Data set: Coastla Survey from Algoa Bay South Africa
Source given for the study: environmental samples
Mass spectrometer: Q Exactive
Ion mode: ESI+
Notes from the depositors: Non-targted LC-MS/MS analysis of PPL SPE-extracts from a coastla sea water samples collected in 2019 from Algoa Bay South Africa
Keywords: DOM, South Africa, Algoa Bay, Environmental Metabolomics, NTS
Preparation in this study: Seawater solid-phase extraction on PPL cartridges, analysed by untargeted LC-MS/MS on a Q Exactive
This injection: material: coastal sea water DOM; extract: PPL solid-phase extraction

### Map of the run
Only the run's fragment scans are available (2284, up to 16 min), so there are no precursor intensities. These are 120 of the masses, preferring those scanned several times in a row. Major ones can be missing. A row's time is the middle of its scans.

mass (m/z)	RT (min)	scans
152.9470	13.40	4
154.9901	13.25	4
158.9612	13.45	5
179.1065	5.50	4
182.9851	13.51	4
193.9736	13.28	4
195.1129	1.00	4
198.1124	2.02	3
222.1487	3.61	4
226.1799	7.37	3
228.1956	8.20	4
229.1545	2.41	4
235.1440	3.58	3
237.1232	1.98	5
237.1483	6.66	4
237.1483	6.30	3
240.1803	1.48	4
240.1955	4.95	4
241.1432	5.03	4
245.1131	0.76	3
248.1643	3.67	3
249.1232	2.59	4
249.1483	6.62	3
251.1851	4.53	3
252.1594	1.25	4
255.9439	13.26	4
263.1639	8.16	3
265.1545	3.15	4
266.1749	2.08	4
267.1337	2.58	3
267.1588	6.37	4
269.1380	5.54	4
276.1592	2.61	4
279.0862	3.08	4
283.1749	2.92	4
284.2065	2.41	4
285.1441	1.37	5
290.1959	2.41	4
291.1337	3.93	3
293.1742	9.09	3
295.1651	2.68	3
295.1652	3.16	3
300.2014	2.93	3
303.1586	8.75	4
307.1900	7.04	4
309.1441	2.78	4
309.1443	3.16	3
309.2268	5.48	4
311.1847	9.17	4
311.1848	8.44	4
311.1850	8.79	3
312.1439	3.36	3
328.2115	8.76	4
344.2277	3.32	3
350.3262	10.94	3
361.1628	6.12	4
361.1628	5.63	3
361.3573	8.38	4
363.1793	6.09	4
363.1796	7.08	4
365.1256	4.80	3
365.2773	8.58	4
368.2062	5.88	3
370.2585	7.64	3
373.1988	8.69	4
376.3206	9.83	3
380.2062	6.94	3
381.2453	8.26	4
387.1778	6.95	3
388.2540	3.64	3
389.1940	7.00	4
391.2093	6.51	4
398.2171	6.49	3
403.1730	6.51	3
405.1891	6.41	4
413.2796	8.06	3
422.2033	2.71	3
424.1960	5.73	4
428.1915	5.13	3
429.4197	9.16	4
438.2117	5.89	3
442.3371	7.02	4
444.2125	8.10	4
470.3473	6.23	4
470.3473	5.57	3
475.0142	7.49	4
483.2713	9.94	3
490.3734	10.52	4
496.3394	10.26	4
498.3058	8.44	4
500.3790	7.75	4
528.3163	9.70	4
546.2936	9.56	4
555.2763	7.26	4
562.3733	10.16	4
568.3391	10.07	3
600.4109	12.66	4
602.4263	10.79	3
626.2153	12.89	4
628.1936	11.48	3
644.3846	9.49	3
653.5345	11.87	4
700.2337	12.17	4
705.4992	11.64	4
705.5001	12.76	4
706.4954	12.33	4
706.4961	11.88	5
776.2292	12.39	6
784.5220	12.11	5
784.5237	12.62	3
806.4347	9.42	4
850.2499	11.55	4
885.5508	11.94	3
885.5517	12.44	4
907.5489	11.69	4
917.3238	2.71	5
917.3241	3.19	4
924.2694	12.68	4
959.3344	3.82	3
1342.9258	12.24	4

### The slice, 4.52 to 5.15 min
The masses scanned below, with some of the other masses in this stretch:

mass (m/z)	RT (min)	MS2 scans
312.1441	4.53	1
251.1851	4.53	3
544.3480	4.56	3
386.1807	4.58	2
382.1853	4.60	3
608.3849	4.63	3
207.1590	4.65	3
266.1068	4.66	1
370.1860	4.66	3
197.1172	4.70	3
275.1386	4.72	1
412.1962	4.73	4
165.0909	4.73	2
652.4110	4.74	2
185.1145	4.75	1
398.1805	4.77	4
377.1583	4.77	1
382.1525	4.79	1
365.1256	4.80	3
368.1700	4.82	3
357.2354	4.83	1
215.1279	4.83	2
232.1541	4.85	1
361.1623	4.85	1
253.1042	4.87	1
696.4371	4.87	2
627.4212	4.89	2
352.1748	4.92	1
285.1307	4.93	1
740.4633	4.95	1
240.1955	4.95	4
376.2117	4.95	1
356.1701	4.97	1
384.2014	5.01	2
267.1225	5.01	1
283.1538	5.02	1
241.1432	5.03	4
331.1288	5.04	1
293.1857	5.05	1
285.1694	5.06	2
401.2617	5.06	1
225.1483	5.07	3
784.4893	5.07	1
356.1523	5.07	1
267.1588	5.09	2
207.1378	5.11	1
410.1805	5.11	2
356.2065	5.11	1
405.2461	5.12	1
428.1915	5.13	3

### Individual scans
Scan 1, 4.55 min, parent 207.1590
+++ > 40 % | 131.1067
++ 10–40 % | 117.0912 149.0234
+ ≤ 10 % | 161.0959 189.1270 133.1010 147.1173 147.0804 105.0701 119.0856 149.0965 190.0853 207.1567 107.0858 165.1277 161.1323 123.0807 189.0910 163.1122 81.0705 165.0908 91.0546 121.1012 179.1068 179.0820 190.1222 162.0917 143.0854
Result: Likely formula C10H22O4 ([M+H]+, ion C10H23O4+). Confidence 0.97.
Peak assignments:
105.0701: C8H9+
117.0912: C6H13O2+ loss of C4H10O2
119.0856: C9H11+
131.1067: C7H15O2+ loss of C3H8O2

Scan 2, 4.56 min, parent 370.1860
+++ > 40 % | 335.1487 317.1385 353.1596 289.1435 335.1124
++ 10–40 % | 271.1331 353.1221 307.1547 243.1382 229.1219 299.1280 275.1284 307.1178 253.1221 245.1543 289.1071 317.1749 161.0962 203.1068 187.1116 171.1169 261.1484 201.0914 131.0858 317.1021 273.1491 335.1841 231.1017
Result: Likely formula C18H24O7 ([M+NH4]+, ion C18H28NO7+). Confidence 0.97.
Peak assignments:
131.0858: C10H11+
161.0962: C11H13O+
171.1169: C13H15+
187.1116: C13H15O+
201.0914: C13H13O2+
203.1068: C13H15O2+
229.1219: C15H17O2+
243.1382: C16H19O2+
245.1543: C16H21O2+
253.1221: C17H17O2+
261.1484: C16H21O3+
271.1331: C17H19O3+
273.1491: C17H21O3+
275.1284: C16H19O4+
289.1071: C16H17O5+
289.1435: C17H21O4+
299.1280: C18H19O4+
307.1178: C16H19O6+
307.1547: C17H23O5+ loss of CH5NO2
317.1385: C18H21O5+ loss of 2 H2O + NH3
335.1487: C18H23O6+ loss of H2O + NH3
353.1596: C18H25O7+ loss of NH3

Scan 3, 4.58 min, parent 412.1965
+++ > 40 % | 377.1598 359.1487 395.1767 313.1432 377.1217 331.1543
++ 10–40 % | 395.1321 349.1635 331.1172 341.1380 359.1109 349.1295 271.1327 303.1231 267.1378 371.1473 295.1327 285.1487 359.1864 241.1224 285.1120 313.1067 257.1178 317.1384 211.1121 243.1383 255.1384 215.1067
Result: Likely formula C20H26O8 ([M+NH4]+, ion C20H30NO8+). Confidence 0.98.
Peak assignments:
211.1121: C15H15O+
215.1067: C14H15O2+
243.1383: C16H19O2+
255.1384: C17H19O2+
267.1378: C18H19O2+
271.1327: C17H19O3+
285.1120: C17H17O4+
285.1487: C18H21O3+
295.1327: C19H19O3+
303.1231: C17H19O5+
313.1067: C18H17O5+
313.1432: C19H21O4+
317.1384: C18H21O5+
331.1543: C19H23O5+
349.1295: C18H21O7+
359.1487: C20H23O6+ loss of 2 H2O + NH3
377.1598: C20H25O7+ loss of H2O + NH3

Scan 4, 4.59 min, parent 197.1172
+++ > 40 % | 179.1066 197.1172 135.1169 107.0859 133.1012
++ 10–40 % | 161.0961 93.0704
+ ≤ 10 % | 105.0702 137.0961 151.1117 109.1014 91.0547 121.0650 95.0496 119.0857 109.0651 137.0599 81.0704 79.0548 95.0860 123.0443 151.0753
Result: Putatively Loliolide (C11H16O3, [M+H]+): CC1(C)CC(O)CC2(C)OC(=O)C=C12.
Peak assignments:
79.0548: C6H7+
81.0704: C6H9+
91.0547: C7H7+
93.0704: C7H9+
95.0496: C6H7O+
95.0860: C7H11+
105.0702: C8H9+ loss of C3H8O3
107.0859: C8H11+ loss of C3H6O3
109.0651: C7H9O+ loss of C4H8O2
109.1014: C8H13+ loss of C3H4O3
119.0857: C9H11+ loss of C2H6O3
121.0650: C8H9O+ loss of C3H8O2
123.0443: C7H7O2+ loss of C4H10O
133.1012: C10H13+ loss of CH2O2 + H2O
135.1169: C10H15+ loss of CH2O3
137.0599: C8H9O2+ loss of C3H8O
137.0961: C9H13O+ loss of C2H4O2
151.0753: C9H11O2+ loss of C2H6O
151.1117: C10H15O+ loss of CH2O2
161.0961: C11H13O+ loss of 2 H2O
179.1066: C11H15O2+ loss of H2O
197.1172: precursor

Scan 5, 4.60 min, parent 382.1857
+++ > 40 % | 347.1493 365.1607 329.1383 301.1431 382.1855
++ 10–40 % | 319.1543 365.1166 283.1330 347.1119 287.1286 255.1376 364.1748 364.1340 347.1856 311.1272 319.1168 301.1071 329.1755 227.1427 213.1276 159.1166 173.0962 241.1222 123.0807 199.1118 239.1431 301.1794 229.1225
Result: Likely formula C19H24O7 ([M+NH4]+, ion C19H28NO7+). Confidence 0.95.
Peak assignments:
123.0807: C8H11O+
159.1166: C12H15+
173.0962: C12H13O+
199.1118: C14H15O+
213.1276: C15H17O+
227.1427: C16H19O+
229.1225: C15H17O2+
239.1431: C17H19O+
241.1222: C16H17O2+
255.1376: C17H19O2+
283.1330: C18H19O3+
287.1286: C17H19O4+
301.1071: C17H17O5+
301.1431: C18H21O4+
319.1543: C18H23O5+ loss of CH5NO2
329.1383: C19H21O5+ loss of 2 H2O + NH3
347.1493: C19H23O6+ loss of H2O + NH3
365.1607: C19H25O7+ loss of NH3
382.1855: precursor

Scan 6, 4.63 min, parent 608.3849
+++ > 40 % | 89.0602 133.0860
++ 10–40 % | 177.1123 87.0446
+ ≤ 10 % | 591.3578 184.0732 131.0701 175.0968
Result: Tentative: HO-PEG13-OH (C26H54O14, [M+NH4]+), OCCOCCOCCOCCOCCOCCOCCOCCOCCOCCOCCOCCOCCO, or a close isomer.
Peak assignments:
87.0446: C4H7O2+
89.0602: C4H9O2+
133.0860: C6H13O3+
177.1123: C8H17O4+

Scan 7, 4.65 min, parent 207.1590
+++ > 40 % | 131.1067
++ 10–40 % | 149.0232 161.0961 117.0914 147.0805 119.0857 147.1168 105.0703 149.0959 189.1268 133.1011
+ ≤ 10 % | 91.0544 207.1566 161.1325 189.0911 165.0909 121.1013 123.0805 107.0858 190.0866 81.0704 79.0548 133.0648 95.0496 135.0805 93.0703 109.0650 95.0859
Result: Likely formula C10H22O4 ([M+H]+, ion C10H23O4+). Confidence 0.97. Likely class: Organooxygen compounds.
Peak assignments:
79.0548: C6H7+
81.0704: C6H9+
91.0544: C7H7+
93.0703: C7H9+
95.0496: C6H7O+
95.0859: C7H11+
105.0703: C8H9+
107.0858: C8H11+
109.0650: C7H9O+
117.0914: C6H13O2+ loss of C4H10O2
119.0857: C9H11+
121.1013: C9H13+
123.0805: C8H11O+
131.1067: C7H15O2+ loss of C3H8O2

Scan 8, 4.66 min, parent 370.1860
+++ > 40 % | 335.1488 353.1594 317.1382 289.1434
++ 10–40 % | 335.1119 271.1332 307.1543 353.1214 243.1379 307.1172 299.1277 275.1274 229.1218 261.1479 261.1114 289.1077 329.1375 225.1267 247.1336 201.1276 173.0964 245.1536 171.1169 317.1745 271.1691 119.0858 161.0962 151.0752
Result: Likely formula C18H24O7 ([M+NH4]+, ion C18H28NO7+). Confidence 0.97.
Peak assignments:
119.0858: C9H11+
151.0752: C9H11O2+
161.0962: C11H13O+
171.1169: C13H15+
173.0964: C12H13O+
201.1276: C14H17O+
229.1218: C15H17O2+
243.1379: C16H19O2+
245.1536: C16H21O2+
247.1336: C15H19O3+
271.1332: C17H19O3+
275.1274: C16H19O4+
289.1077: C16H17O5+
289.1434: C17H21O4+
299.1277: C18H19O4+
307.1543: C17H23O5+ loss of CH5NO2
317.1382: C18H21O5+ loss of 2 H2O + NH3
335.1488: C18H23O6+ loss of H2O + NH3
353.1594: C18H25O7+ loss of NH3

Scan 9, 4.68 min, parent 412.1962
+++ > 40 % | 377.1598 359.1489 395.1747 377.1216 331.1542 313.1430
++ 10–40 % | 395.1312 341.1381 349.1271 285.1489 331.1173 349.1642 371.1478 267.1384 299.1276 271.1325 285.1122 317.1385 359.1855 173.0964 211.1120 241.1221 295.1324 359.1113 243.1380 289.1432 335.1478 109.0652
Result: Likely formula C20H26O8 ([M+NH4]+, ion C20H30NO8+). Confidence 0.96.
Peak assignments:
109.0652: C7H9O+
173.0964: C12H13O+
211.1120: C15H15O+
243.1380: C16H19O2+
267.1384: C18H19O2+
271.1325: C17H19O3+
285.1122: C17H17O4+
285.1489: C18H21O3+
289.1432: C17H21O4+
299.1276: C18H19O4+
317.1385: C18H21O5+
331.1542: C19H23O5+
341.1381: C20H21O5+
359.1489: C20H23O6+ loss of 2 H2O + NH3
377.1598: C20H25O7+ loss of H2O + NH3

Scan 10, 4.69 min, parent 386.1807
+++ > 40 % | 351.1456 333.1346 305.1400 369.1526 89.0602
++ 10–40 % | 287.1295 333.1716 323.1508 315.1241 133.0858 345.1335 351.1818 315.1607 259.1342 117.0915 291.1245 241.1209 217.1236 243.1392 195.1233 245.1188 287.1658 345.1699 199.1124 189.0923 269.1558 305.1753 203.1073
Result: Likely formula C18H24O8 ([M+NH4]+, ion C18H28NO8+). Confidence 0.94.
Peak assignments:
89.0602: C4H9O2+
117.0915: C6H13O2+
133.0858: C6H13O3+
189.0923: C12H13O2+
195.1233: C8H19O5+
199.1124: C14H15O+
203.1073: C13H15O2+
217.1236: C14H17O2+
243.1392: C16H19O2+
259.1342: C16H19O3+
315.1241: C18H19O5+
333.1346: C18H21O6+ loss of 2 H2O + NH3
351.1456: C18H23O7+ loss of H2O + NH3

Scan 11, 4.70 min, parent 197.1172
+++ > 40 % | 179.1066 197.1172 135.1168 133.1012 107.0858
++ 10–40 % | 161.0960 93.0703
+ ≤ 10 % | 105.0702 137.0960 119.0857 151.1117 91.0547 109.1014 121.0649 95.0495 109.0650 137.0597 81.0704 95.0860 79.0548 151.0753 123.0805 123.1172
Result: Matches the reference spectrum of Loliolide. Formula C11H16O3, ion [M+H]+, structure CC1(C)CC(O)CC2(C)OC(=O)C=C12. Belongs to Organoheterocyclic compounds > Benzofurans.
Peak assignments:
79.0548: C6H7+
81.0704: C6H9+
91.0547: C7H7+
93.0703: C7H9+
95.0495: C6H7O+
95.0860: C7H11+
105.0702: C8H9+ loss of C3H8O3
107.0858: C8H11+ loss of C3H6O3
109.0650: C7H9O+ loss of C4H8O2
109.1014: C8H13+ loss of C3H4O3
119.0857: C9H11+ loss of C2H6O3
121.0649: C8H9O+ loss of C3H8O2
123.0805: C8H11O+ loss of C3H6O2
123.1172: C9H15+ loss of C2H2O3
133.1012: C10H13+ loss of CH2O2 + H2O
135.1168: C10H15+ loss of CH2O3
137.0597: C8H9O2+ loss of C3H8O
137.0960: C9H13O+ loss of C2H4O2
151.0753: C9H11O2+ loss of C2H6O
151.1117: C10H15O+ loss of CH2O2
161.0960: C11H13O+ loss of 2 H2O
179.1066: C11H15O2+ loss of H2O
197.1172: precursor

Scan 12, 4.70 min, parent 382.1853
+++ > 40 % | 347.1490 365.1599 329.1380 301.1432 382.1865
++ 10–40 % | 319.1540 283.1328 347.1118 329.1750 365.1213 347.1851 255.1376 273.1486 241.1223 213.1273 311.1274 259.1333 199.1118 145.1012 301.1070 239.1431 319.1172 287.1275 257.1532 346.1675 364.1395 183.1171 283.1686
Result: Likely formula C19H24O7 ([M+NH4]+, ion C19H28NO7+). Confidence 0.96.
Peak assignments:
145.1012: C11H13+
183.1171: C14H15+
199.1118: C14H15O+
213.1273: C15H17O+
239.1431: C17H19O+
241.1223: C16H17O2+
255.1376: C17H19O2+
257.1532: C17H21O2+
259.1333: C16H19O3+
273.1486: C17H21O3+
283.1328: C18H19O3+
287.1275: C17H19O4+
301.1070: C17H17O5+
301.1432: C18H21O4+
319.1540: C18H23O5+ loss of CH5NO2
347.1490: C19H23O6+ loss of H2O + NH3
365.1599: C19H25O7+ loss of NH3
382.1865: precursor

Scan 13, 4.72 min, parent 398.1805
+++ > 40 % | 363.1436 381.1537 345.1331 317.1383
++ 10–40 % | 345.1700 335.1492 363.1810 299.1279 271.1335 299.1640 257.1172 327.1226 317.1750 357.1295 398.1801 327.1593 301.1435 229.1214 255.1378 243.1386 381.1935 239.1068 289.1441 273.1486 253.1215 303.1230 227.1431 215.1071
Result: Likely formula C19H24O8 ([M+NH4]+, ion C19H28NO8+). Confidence 0.96.
Peak assignments:
215.1071: C14H15O2+
227.1431: C16H19O+
239.1068: C16H15O2+
243.1386: C16H19O2+
255.1378: C17H19O2+
257.1172: C16H17O3+
271.1335: C17H19O3+
273.1486: C17H21O3+
289.1441: C17H21O4+
299.1279: C18H19O4+
301.1435: C18H21O4+
303.1230: C17H19O5+
317.1383: C18H21O5+
327.1226: C19H19O5+
335.1492: C18H23O6+ loss of CH5NO2
345.1331: C19H21O6+ loss of 2 H2O + NH3
363.1436: C19H23O7+ loss of H2O + NH3
398.1801: precursor

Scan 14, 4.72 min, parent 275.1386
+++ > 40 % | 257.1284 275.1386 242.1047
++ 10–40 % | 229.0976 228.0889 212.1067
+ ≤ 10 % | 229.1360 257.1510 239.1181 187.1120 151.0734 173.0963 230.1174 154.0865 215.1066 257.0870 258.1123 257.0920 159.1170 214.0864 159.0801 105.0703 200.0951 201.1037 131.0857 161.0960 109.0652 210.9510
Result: Likely formula C15H18N2O3 ([M+H]+, ion C15H19N2O3+). Confidence 0.91.
Peak assignments:
212.1067: C14H14NO+ loss of CH5NO2
228.0889: C13H12N2O2+•
229.0976: C13H13N2O2+ loss of C2H6O
242.1047: C14H14N2O2+•
257.1284: C15H17N2O2+ loss of H2O
275.1386: precursor

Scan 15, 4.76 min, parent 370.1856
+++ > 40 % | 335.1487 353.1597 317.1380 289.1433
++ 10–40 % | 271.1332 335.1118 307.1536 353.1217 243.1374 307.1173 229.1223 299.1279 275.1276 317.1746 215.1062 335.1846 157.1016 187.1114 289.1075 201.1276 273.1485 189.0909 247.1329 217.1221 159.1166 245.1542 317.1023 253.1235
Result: Likely formula C18H24O7 ([M+NH4]+, ion C18H28NO7+). Confidence 0.98.
Peak assignments:
157.1016: C12H13+
159.1166: C12H15+
187.1114: C13H15O+
189.0909: C12H13O2+
201.1276: C14H17O+
217.1221: C14H17O2+
229.1223: C15H17O2+
245.1542: C16H21O2+
247.1329: C15H19O3+
253.1235: C17H17O2+
271.1332: C17H19O3+
273.1485: C17H21O3+
275.1276: C16H19O4+
289.1075: C16H17O5+
289.1433: C17H21O4+
299.1279: C18H19O4+
307.1173: C16H19O6+
317.1380: C18H21O5+ loss of 2 H2O + NH3
335.1487: C18H23O6+ loss of H2O + NH3
353.1597: C18H25O7+ loss of NH3

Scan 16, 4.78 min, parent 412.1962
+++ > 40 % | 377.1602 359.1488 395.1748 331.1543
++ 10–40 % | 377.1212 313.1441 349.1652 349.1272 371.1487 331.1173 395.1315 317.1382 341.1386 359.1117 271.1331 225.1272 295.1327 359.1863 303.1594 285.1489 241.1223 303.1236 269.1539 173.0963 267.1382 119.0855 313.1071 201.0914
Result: Likely formula C20H26O8 ([M+NH4]+, ion C20H30NO8+). Confidence 0.96.
Peak assignments:
119.0855: C9H11+
173.0963: C12H13O+
201.0914: C13H13O2+
225.1272: C16H17O+
267.1382: C18H19O2+
269.1539: C18H21O2+
271.1331: C17H19O3+
285.1489: C18H21O3+
295.1327: C19H19O3+
303.1236: C17H19O5+
303.1594: C18H23O4+
313.1071: C18H17O5+
313.1441: C19H21O4+
317.1382: C18H21O5+
331.1543: C19H23O5+
341.1386: C20H21O5+
349.1652: C19H25O6+ loss of CH5NO2
359.1488: C20H23O6+ loss of 2 H2O + NH3
377.1602: C20H25O7+ loss of H2O + NH3

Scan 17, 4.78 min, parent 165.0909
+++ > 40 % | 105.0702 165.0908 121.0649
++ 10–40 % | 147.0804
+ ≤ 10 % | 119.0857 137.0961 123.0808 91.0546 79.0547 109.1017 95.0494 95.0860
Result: Composition C10H13O2+; not identified further. Confidence 1.00.
Peak assignments:
105.0702: C8H9+ loss of C2H4O2
119.0857: C9H11+ loss of CH2O2
121.0649: C8H9O+ loss of C2H4O
123.0808: C8H11O+ loss of C2H2O
137.0961: C9H13O+ loss of CO
147.0804: C10H11O+ loss of H2O
165.0908: precursor

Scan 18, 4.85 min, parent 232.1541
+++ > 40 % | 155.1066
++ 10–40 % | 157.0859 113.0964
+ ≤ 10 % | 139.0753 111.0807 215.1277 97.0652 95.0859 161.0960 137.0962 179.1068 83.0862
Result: Composition C11H22NO4+; not identified further. Confidence 1.00.
Peak assignments:
95.0859: C7H11+
97.0652: C6H9O+
111.0807: C7H11O+
113.0964: C7H13O+
139.0753: C8H11O2+
155.1066: C9H15O2+ loss of C2H7NO2
157.0859: C8H13O3+ loss of C3H9NO
215.1277: C11H19O4+ loss of NH3

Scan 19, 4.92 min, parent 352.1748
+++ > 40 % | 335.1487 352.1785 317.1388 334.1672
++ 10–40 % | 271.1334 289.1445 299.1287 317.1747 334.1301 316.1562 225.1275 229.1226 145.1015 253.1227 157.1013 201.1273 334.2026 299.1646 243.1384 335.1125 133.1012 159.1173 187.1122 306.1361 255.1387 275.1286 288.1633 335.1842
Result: Losses from the precursor: NH3 to 335.1487, H2O + NH3 to 317.1388. Small ions: 159.1173 C12H15+, 157.1013 C12H13+, 145.1015 C11H13+, 133.1012 C10H13+.

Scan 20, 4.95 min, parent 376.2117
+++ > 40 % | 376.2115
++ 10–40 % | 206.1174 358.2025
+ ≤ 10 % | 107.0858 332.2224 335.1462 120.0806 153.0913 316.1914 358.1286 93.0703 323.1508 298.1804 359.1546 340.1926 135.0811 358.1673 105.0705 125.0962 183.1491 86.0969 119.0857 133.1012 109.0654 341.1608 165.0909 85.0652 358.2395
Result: Composition C21H30NO5+; not identified further. Confidence 1.00.
Peak assignments:
85.0652: C5H9O+
86.0969: C5H12N+
93.0703: C7H9+
105.0705: C8H9+
107.0858: C8H11+
109.0654: C7H9O+
119.0857: C9H11+
120.0806: C8H10N+
125.0962: C8H13O+
133.1012: C10H13+
135.0811: C9H11O+
153.0913: C9H13O2+
165.0909: C10H13O2+
206.1174: C12H16NO2+
298.1804: C19H24NO2+ loss of C2H6O3
316.1914: C19H26NO3+ loss of C2H4O2
332.2224: C20H30NO3+ loss of CO2
358.2025: C21H28NO4+ loss of H2O
376.2115: precursor

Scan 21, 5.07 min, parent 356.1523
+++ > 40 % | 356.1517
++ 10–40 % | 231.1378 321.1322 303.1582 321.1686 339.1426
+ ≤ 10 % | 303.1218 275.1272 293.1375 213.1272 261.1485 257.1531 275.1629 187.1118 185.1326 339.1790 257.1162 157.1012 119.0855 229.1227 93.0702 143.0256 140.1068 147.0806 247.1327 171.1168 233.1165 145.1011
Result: Small ions: 171.1168 C13H15+, 157.1012 C12H13+, 145.1011 C11H13+, 119.0855 C9H11+, 93.0702 C7H9+.

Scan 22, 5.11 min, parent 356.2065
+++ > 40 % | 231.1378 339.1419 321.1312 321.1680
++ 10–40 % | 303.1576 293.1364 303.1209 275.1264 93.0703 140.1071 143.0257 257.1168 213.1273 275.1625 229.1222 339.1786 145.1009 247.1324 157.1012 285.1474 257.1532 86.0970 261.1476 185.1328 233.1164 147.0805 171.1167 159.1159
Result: Composition C18H30NO6+; not identified further. This scan alone may not settle the call.

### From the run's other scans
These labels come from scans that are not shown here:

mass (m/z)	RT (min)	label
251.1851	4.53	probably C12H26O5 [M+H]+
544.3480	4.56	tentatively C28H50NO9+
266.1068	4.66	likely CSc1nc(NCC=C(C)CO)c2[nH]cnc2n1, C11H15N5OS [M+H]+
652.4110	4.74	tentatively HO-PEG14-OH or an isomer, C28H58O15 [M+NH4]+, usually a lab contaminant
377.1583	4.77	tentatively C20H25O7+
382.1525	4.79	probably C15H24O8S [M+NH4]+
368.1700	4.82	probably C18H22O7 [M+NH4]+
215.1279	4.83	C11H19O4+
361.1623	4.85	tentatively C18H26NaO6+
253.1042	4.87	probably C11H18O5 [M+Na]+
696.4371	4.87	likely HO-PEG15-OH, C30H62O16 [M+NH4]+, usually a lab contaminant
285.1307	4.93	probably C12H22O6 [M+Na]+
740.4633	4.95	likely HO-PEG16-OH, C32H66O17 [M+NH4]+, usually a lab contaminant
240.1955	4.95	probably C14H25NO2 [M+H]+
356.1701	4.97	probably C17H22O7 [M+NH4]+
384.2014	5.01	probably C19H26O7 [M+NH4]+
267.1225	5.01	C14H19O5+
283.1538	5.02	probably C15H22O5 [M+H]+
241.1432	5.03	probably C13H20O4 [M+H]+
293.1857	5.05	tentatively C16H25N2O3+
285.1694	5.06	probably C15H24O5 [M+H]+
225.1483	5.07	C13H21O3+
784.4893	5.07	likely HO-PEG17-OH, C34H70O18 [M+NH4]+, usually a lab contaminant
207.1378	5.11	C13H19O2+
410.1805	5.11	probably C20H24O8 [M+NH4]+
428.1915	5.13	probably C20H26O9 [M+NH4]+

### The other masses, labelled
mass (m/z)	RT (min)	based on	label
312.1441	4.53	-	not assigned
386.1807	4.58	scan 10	probably C18H24O8 [M+NH4]+
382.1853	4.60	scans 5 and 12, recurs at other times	probably C19H24O7 [M+NH4]+ (perhaps background, or a peak's tail)
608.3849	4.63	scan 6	tentatively HO-PEG13-OH or an isomer, C26H54O14 [M+NH4]+, usually a lab contaminant
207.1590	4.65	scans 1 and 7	probably C10H22O4 [M+H]+
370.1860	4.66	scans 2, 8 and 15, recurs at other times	probably C18H24O7 [M+NH4]+ (perhaps background, or a peak's tail)
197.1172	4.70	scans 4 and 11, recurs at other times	putatively Loliolide, C11H16O3 [M+H]+ (perhaps background, or a peak's tail)
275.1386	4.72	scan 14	probably C15H18N2O3 [M+H]+
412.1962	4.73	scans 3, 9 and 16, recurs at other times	probably C20H26O8 [M+NH4]+ (perhaps background, or a peak's tail)
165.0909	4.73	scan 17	C10H13O2+
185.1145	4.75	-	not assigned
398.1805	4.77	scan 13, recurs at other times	probably C19H24O8 [M+NH4]+ (perhaps background, or a peak's tail)
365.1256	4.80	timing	probably [M+H]+ of the molecule that gives 382.1525 (C15H24O8S)
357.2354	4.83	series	likely a PEG-type polymer or detergent, one of a series 44.026 Da apart in neutral mass
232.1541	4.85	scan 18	C11H22NO4+
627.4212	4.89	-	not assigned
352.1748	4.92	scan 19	not assigned
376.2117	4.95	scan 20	C21H30NO5+
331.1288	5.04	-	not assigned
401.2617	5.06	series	likely a PEG-type polymer or detergent, one of a series 44.026 Da apart in neutral mass
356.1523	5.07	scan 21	not assigned
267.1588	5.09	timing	probably [M+H-H2O]+ of the molecule that gives 285.1694 (C15H24O5)
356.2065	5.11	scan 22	probably C18H30NO6+
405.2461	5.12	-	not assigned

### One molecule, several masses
- At 4.79 min, 2 masses probably come from one molecule, C15H24O8S: 382.1525 [M+NH4]+ and 365.1256 [M+H]+.
- At 5.06 min, 2 masses probably come from one molecule, C15H24O5: 285.1694 [M+H]+ and 267.1588 [M+H-H2O]+.